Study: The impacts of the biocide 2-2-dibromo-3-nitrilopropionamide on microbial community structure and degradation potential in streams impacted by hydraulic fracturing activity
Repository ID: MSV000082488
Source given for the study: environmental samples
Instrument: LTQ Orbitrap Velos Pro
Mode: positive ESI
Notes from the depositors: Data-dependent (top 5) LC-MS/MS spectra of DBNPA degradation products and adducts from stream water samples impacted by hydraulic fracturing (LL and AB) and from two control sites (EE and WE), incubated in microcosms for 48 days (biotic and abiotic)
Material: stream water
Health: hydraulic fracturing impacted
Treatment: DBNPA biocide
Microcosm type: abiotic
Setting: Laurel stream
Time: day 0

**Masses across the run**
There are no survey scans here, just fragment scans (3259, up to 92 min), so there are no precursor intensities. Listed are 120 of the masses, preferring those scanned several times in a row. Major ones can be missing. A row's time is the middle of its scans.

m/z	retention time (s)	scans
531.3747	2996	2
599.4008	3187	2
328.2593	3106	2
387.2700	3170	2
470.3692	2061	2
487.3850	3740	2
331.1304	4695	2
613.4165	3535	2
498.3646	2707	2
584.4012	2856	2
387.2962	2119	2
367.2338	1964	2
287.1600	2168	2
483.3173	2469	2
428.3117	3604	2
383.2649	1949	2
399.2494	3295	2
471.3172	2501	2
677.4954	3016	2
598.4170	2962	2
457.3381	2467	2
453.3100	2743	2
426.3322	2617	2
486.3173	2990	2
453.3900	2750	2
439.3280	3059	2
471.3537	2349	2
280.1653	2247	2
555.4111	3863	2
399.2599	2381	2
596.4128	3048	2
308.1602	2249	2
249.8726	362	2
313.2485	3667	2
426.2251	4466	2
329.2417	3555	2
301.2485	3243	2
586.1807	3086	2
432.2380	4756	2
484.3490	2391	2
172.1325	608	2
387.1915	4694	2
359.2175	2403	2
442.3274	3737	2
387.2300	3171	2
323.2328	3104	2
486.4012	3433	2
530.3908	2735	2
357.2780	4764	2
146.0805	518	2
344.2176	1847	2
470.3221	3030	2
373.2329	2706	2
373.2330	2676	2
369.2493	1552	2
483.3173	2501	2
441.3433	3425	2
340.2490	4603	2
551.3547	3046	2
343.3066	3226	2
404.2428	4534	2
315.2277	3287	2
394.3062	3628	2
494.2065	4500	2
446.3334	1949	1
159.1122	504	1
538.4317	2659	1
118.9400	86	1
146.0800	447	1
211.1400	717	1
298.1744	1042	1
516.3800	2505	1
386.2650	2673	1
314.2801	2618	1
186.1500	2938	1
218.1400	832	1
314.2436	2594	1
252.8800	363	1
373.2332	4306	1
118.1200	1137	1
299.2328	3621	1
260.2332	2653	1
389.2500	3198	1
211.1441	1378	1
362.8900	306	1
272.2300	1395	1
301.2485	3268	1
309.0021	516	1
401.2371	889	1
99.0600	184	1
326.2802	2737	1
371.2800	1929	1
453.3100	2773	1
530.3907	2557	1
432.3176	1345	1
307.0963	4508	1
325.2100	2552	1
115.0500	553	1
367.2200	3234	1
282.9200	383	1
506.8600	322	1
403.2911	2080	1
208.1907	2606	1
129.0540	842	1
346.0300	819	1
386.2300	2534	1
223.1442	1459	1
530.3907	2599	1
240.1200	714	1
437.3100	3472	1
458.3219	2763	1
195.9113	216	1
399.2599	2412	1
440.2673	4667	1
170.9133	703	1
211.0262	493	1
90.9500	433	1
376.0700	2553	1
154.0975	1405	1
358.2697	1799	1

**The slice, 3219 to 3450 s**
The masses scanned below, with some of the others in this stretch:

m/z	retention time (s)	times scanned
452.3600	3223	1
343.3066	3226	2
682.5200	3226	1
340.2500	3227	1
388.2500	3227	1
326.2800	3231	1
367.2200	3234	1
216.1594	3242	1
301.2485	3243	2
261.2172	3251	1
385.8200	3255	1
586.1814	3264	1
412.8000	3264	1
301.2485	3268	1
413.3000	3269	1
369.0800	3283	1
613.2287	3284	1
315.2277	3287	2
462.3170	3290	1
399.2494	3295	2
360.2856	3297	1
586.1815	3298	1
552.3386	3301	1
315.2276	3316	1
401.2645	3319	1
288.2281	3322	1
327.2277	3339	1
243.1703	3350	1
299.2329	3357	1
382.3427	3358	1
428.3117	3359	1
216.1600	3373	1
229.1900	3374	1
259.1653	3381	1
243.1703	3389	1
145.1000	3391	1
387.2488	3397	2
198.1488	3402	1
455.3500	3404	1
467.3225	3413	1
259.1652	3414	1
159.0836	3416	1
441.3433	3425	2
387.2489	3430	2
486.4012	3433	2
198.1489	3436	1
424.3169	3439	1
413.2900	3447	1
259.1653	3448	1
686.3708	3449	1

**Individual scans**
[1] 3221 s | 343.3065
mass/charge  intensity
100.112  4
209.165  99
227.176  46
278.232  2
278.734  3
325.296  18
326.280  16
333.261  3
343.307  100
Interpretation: Ion formula C18H39N4O2+; adduct and structure open.

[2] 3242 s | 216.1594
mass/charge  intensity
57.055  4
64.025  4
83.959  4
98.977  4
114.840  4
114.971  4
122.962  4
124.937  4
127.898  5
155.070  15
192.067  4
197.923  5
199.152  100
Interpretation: Tentative composition C11H22NO3+. Some main peaks are unassigned, so the spectrum may be mixed.

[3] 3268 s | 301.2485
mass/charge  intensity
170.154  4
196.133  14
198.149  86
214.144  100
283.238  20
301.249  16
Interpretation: C16H33N2O3+; most likely C16H32N2O3 as [M+H]+. No structure assigned.
Annotated peaks:
198.149 = C11H20NO2+
214.144 = C11H20NO3+ (C5H13N lost)
283.238 = C16H31N2O2+ (H2O lost)
301.249 = C16H33N2O3+ (precursor)

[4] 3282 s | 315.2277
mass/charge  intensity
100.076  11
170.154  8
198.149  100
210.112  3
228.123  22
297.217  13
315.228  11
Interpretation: C16H31N2O4+; most likely C16H30N2O4 as [M+H]+. No structure assigned.
Structure candidates for C16H30N2O4 [M+H]+, most likely first:
0.11 CCCCCNC(=O)CCCCC(=O)NCCCCC(=O)O (in silico)
0.89 other
Annotated peaks:
100.076 = C5H10NO+
170.154 = C10H20NO+
198.149 = C11H20NO2+
228.123 = C11H18NO4+ (C5H13N lost)
297.217 = C16H29N2O3+ (H2O lost)
315.228 = C16H31N2O4+ (precursor)

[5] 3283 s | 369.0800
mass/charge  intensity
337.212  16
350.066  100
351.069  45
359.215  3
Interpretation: Candidate ion formulas, none certain: C13H19N2NaO7P+, score 0.09.

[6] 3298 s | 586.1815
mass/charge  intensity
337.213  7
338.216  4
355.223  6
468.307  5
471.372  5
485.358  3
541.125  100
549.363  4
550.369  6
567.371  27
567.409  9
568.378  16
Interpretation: Neutral losses: C2H7N to 541.125. Candidate ion formulas, none certain: C22H38NO13P2+, score 0.09.

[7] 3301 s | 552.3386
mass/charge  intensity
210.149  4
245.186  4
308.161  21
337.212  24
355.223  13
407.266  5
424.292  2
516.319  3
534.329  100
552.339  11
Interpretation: Neutral losses: H2O to 534.329.

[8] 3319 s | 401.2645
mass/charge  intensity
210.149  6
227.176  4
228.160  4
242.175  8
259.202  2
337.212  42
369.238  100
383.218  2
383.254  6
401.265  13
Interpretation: C20H37N2O6+; most likely C20H36N2O6 as [M+H]+. No structure assigned.
Structure candidates for C20H36N2O6 [M+H]+, most likely first:
0.44 COC(=O)CCCCC(=O)NCCCCCCNC(=O)CCCCC(=O)OC
0.56 other
Annotated peaks:
210.149 = C12H20NO2+
228.160 = C12H22NO3+
242.175 = C13H24NO3+
337.212 = C18H29N2O4+
369.238 = C19H33N2O5+ (CH4O lost)
383.254 = C20H35N2O5+ (H2O lost)
401.265 = C20H37N2O6+ (precursor)

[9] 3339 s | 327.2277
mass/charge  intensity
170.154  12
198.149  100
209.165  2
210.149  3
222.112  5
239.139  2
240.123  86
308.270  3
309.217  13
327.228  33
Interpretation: Tentative composition C17H31N2O4+.
Annotated peaks:
170.154 = C10H20NO+
198.149 = C11H20NO2+
240.123 = C12H18NO4+ (C5H13N lost)
309.217 = C17H29N2O3+ (H2O lost)
327.228 = C17H31N2O4+ (precursor)

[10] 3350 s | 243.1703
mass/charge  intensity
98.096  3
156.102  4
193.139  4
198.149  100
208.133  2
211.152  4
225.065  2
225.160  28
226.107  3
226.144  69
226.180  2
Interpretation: Tentative composition C12H23N2O3+. This spectrum alone may not be enough to confirm it.
Annotated peaks:
156.102 = C8H14NO2+ (C4H9NO lost)
198.149 = C11H20NO2+ (CH3NO lost)
225.160 = C12H21N2O2+ (H2O lost)
226.144 = C12H20NO3+ (NH3 lost)

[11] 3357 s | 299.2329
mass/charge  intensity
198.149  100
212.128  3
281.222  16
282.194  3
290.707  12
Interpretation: C16H31N2O3+; most likely C16H30N2O3 as [M+H]+. No structure assigned.
Annotated peaks:
198.149 = C11H20NO2+
281.222 = C16H29N2O2+ (H2O lost)

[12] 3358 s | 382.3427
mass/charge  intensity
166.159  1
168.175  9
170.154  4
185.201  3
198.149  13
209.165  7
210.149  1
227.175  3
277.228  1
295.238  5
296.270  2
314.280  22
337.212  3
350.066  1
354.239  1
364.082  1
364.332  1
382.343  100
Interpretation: C22H44N3O2+; most likely C22H43N3O2 as [M+H]+. No structure assigned.
Annotated peaks:
168.175 = C11H22N+
170.154 = C10H20NO+
185.201 = C11H25N2+
198.149 = C11H20NO2+
209.165 = C12H21N2O+
210.149 = C12H20NO2+
227.175 = C12H23N2O2+
295.238 = C17H31N2O2+ (C5H13N lost)
296.270 = C17H34N3O+ (C5H10O lost)
314.280 = C17H36N3O2+ (C5H8 lost)
382.343 = C22H44N3O2+ (precursor)

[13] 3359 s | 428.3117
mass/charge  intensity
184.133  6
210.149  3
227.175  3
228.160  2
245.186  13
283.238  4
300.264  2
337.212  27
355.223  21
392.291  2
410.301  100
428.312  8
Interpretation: C22H42N3O5+; most likely C22H41N3O5 as [M+H]+. No structure assigned.
Annotated peaks:
184.133 = C10H18NO2+
245.186 = C12H25N2O3+
283.238 = C16H31N2O2+
355.223 = C18H31N2O5+ (C4H11N lost)
410.301 = C22H40N3O4+ (H2O lost)
428.312 = C22H42N3O5+ (precursor)

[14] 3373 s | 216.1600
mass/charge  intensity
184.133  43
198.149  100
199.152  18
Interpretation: C11H22NO3+; most likely C11H21NO3 as [M+H]+. No structure assigned.
Annotated peaks:
184.133 = C10H18NO2+ (CH4O lost)
198.149 = C11H20NO2+ (H2O lost)

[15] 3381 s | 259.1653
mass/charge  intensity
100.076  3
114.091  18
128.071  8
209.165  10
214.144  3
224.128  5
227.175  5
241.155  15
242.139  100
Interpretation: C12H23N2O4+; most likely C12H22N2O4 as [M+H]+. No structure assigned.
Structure candidates for C12H22N2O4 [M+H]+, most likely first:
0.12 NC(=O)CCCCC(=O)NCCCCCC(=O)O (in silico)
0.88 other
Annotated peaks:
114.091 = C6H12NO+
128.071 = C6H10NO2+
224.128 = C12H18NO3+ (H2O + NH3 lost)
241.155 = C12H21N2O3+ (H2O lost)
242.139 = C12H20NO4+ (NH3 lost)

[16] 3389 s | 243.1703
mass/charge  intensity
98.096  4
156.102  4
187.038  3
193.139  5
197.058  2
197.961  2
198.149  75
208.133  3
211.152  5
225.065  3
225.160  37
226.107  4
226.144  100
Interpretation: C12H23N2O3+; most likely C12H22N2O3 as [M+H]+. No structure assigned.
Structure candidates for C12H22N2O3 [M+H]+, most likely first:
0.14 NCCCCCCNC(=O)CC=CCC(=O)O (in silico)
0.86 other
Annotated peaks:
98.096 = C6H12N+
198.149 = C11H20NO2+ (CH3NO lost)
225.160 = C12H21N2O2+ (H2O lost)
226.144 = C12H20NO3+ (NH3 lost)

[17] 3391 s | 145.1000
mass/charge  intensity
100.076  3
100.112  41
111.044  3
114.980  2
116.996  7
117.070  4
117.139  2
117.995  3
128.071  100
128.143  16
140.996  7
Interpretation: Unassigned.

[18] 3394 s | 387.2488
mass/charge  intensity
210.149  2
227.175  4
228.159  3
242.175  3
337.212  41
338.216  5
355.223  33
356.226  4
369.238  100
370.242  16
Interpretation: C19H35N2O6+; most likely C19H34N2O6 as [M+H]+. No structure assigned.
Structure candidates for C19H34N2O6 [M+H]+, most likely first:
0.14 COC(=O)CCCCC(=O)NCCCCCCNC(=O)CCCCC(=O)O (in silico)
0.86 other
Annotated peaks:
227.175 = C12H23N2O2+
337.212 = C18H29N2O4+
355.223 = C18H31N2O5+ (CH4O lost)
369.238 = C19H33N2O5+ (H2O lost)

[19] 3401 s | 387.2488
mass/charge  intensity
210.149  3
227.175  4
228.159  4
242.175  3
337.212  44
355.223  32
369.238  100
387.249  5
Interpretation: C19H35N2O6+; most likely C19H34N2O6 as [M+H]+. No structure assigned.
Structure candidates for C19H34N2O6 [M+H]+, most likely first:
0.14 COC(=O)CCCCC(=O)NCCCCCCNC(=O)CCCCC(=O)O (in silico)
0.86 other
Annotated peaks:
337.212 = C18H29N2O4+
355.223 = C18H31N2O5+ (CH4O lost)
369.238 = C19H33N2O5+ (H2O lost)
387.249 = C19H35N2O6+ (precursor)

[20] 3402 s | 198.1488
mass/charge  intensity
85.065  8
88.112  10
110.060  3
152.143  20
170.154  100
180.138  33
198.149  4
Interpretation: Ion formula C11H20NO2+; adduct and structure open.
Annotated peaks:
85.065 = C5H9O+
88.112 = C5H14N+
152.143 = C10H18N+ (CH2O2 lost)
170.154 = C10H20NO+ (CO lost)
180.138 = C11H18NO+ (H2O lost)
198.149 = C11H20NO2+ (precursor)

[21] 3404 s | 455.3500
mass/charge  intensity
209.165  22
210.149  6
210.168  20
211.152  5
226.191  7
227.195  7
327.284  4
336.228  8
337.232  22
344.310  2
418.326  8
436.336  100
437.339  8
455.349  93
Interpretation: Tentative composition C24H45N4O4+. The selected precursor is its M+2 isotope peak.

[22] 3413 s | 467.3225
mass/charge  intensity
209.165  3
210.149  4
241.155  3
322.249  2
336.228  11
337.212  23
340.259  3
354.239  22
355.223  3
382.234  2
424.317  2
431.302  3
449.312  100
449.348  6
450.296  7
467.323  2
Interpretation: Ion formula C24H43N4O5+; adduct and structure open.
Annotated peaks:
210.149 = C12H20NO2+
336.228 = C18H30N3O3+
337.212 = C18H29N2O4+
354.239 = C18H32N3O4+
449.312 = C24H41N4O4+ (H2O lost)
450.296 = C24H40N3O5+ (NH3 lost)
467.323 = C24H43N4O5+ (precursor)

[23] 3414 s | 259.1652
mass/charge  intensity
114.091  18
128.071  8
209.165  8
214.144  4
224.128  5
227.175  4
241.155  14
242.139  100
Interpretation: C12H23N2O4+; most likely C12H22N2O4 as [M+H]+. No structure assigned.
Structure candidates for C12H22N2O4 [M+H]+, most likely first:
0.12 NC(=O)CCCCC(=O)NCCCCCC(=O)O (in silico)
0.88 other
Annotated peaks:
114.091 = C6H12NO+
128.071 = C6H10NO2+
224.128 = C12H18NO3+ (H2O + NH3 lost)
241.155 = C12H21N2O3+ (H2O lost)
242.139 = C12H20NO4+ (NH3 lost)

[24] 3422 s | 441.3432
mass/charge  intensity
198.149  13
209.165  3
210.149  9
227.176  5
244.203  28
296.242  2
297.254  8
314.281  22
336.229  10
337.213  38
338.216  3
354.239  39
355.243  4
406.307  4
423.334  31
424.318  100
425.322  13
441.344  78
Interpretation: C23H45N4O4+; most likely C23H44N4O4 as [M+H]+. No structure assigned.
Annotated peaks:
198.149 = C11H20NO2+
210.149 = C12H20NO2+
227.176 = C12H23N2O2+
244.203 = C12H26N3O2+
297.254 = C17H33N2O2+
314.281 = C17H36N3O2+
336.229 = C20H32O4+•
354.239 = C18H32N3O4+ (C5H13N lost)
423.334 = C23H43N4O3+ (H2O lost)
424.318 = C23H42N3O4+ (NH3 lost)
441.344 = C23H45N4O4+ (precursor)

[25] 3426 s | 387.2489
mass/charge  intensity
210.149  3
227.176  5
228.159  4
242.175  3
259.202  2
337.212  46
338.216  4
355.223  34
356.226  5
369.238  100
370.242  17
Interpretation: C19H35N2O6+; most likely C19H34N2O6 as [M+H]+. No structure assigned.
Structure candidates for C19H34N2O6 [M+H]+, most likely first:
0.14 COC(=O)CCCCC(=O)NCCCCCCNC(=O)CCCCC(=O)O (in silico)
0.86 other
Annotated peaks:
227.176 = C12H23N2O2+
228.159 = C12H22NO3+
337.212 = C18H29N2O4+
355.223 = C18H31N2O5+ (CH4O lost)
369.238 = C19H33N2O5+ (H2O lost)

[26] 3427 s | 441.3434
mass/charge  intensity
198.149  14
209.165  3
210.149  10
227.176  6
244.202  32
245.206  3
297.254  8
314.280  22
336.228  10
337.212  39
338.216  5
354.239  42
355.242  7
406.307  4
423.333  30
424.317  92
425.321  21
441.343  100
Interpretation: C23H45N4O4+; most likely C23H44N4O4 as [M+H]+. No structure assigned.
Annotated peaks:
198.149 = C11H20NO2+
210.149 = C12H20NO2+
227.176 = C12H23N2O2+
244.202 = C12H26N3O2+
297.254 = C17H33N2O2+
314.280 = C17H36N3O2+
336.228 = C20H32O4+•
354.239 = C18H32N3O4+ (C5H13N lost)
406.307 = C23H40N3O3+ (H2O + NH3 lost)
423.333 = C23H43N4O3+ (H2O lost)
424.317 = C23H42N3O4+ (NH3 lost)
441.343 = C23H45N4O4+ (precursor)

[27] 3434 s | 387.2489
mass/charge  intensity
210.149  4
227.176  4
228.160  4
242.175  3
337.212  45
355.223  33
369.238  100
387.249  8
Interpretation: C19H35N2O6+; most likely C19H34N2O6 as [M+H]+. No structure assigned.
Structure candidates for C19H34N2O6 [M+H]+, most likely first:
0.14 COC(=O)CCCCC(=O)NCCCCCCNC(=O)CCCCC(=O)O (in silico)
0.86 other
Annotated peaks:
227.176 = C12H23N2O2+
228.160 = C12H22NO3+
337.212 = C18H29N2O4+
355.223 = C18H31N2O5+ (CH4O lost)
369.238 = C19H33N2O5+ (H2O lost)
387.249 = C19H35N2O6+ (precursor)

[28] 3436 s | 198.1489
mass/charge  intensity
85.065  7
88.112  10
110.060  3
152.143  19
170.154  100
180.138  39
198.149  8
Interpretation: Ion formula C11H20NO2+; adduct and structure open.
Annotated peaks:
85.065 = C5H9O+
88.112 = C5H14N+
152.143 = C10H18N+ (CH2O2 lost)
170.154 = C10H20NO+ (CO lost)
180.138 = C11H18NO+ (H2O lost)
198.149 = C11H20NO2+ (precursor)

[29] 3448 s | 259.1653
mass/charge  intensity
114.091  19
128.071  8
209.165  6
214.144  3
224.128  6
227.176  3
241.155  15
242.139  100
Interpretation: C12H23N2O4+; most likely C12H22N2O4 as [M+H]+. No structure assigned.
Structure candidates for C12H22N2O4 [M+H]+, most likely first:
0.12 NC(=O)CCCCC(=O)NCCCCCC(=O)O (in silico)
0.88 other
Annotated peaks:
114.091 = C6H12NO+
128.071 = C6H10NO2+
224.128 = C12H18NO3+ (H2O + NH3 lost)
241.155 = C12H21N2O3+ (H2O lost)
242.139 = C12H20NO4+ (NH3 lost)

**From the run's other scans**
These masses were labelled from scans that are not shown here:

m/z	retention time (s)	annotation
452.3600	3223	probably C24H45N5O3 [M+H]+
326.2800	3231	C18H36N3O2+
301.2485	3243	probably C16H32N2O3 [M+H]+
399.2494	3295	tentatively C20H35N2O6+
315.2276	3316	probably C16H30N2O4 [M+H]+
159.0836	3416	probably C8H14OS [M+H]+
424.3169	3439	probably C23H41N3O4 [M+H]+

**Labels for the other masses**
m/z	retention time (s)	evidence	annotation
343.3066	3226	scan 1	probably C18H39N4O2+
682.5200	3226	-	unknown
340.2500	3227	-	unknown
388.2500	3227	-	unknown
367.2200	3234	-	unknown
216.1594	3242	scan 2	tentatively C11H22NO3+ (the spectrum may be mixed)
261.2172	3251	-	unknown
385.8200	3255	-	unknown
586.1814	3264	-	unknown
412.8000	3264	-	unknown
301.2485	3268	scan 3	probably C16H32N2O3 [M+H]+
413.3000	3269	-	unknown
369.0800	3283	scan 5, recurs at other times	unknown (perhaps background, or a peak's tail)
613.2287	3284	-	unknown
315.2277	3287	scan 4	probably C16H30N2O4 [M+H]+
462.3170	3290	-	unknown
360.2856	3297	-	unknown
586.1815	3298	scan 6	unknown
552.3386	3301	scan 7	unknown
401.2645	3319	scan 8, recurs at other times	probably C20H36N2O6 [M+H]+ (perhaps background, or a peak's tail)
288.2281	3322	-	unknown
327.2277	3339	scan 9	tentatively C17H31N2O4+
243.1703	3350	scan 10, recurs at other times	tentatively C12H23N2O3+ (perhaps background, or a peak's tail)
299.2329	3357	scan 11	probably C16H30N2O3 [M+H]+
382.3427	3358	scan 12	probably C22H43N3O2 [M+H]+
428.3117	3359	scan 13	probably C22H41N3O5 [M+H]+
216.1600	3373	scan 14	probably C11H21NO3 [M+H]+
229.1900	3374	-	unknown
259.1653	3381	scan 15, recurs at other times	probably C12H22N2O4 [M+H]+ (perhaps background, or a peak's tail)
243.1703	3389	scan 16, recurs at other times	probably C12H22N2O3 [M+H]+ (perhaps background, or a peak's tail)
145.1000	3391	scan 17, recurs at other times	unknown (perhaps background, or a peak's tail)
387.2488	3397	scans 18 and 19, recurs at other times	probably C19H34N2O6 [M+H]+ (perhaps background, or a peak's tail)
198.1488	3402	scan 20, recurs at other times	C11H20NO2+ (perhaps background, or a peak's tail)
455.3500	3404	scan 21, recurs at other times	perhaps an isotope peak of C24H45N4O4+ (perhaps background, or a peak's tail)
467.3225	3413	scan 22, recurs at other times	C24H43N4O5+ (perhaps background, or a peak's tail)
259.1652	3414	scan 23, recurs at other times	probably C12H22N2O4 [M+H]+ (perhaps background, or a peak's tail)
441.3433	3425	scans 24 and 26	probably C23H44N4O4 [M+H]+
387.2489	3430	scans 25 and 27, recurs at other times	probably C19H34N2O6 [M+H]+ (perhaps background, or a peak's tail)
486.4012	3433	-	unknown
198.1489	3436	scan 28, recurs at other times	C11H20NO2+ (perhaps background, or a peak's tail)
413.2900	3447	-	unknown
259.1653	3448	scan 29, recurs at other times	probably C12H22N2O4 [M+H]+ (perhaps background, or a peak's tail)
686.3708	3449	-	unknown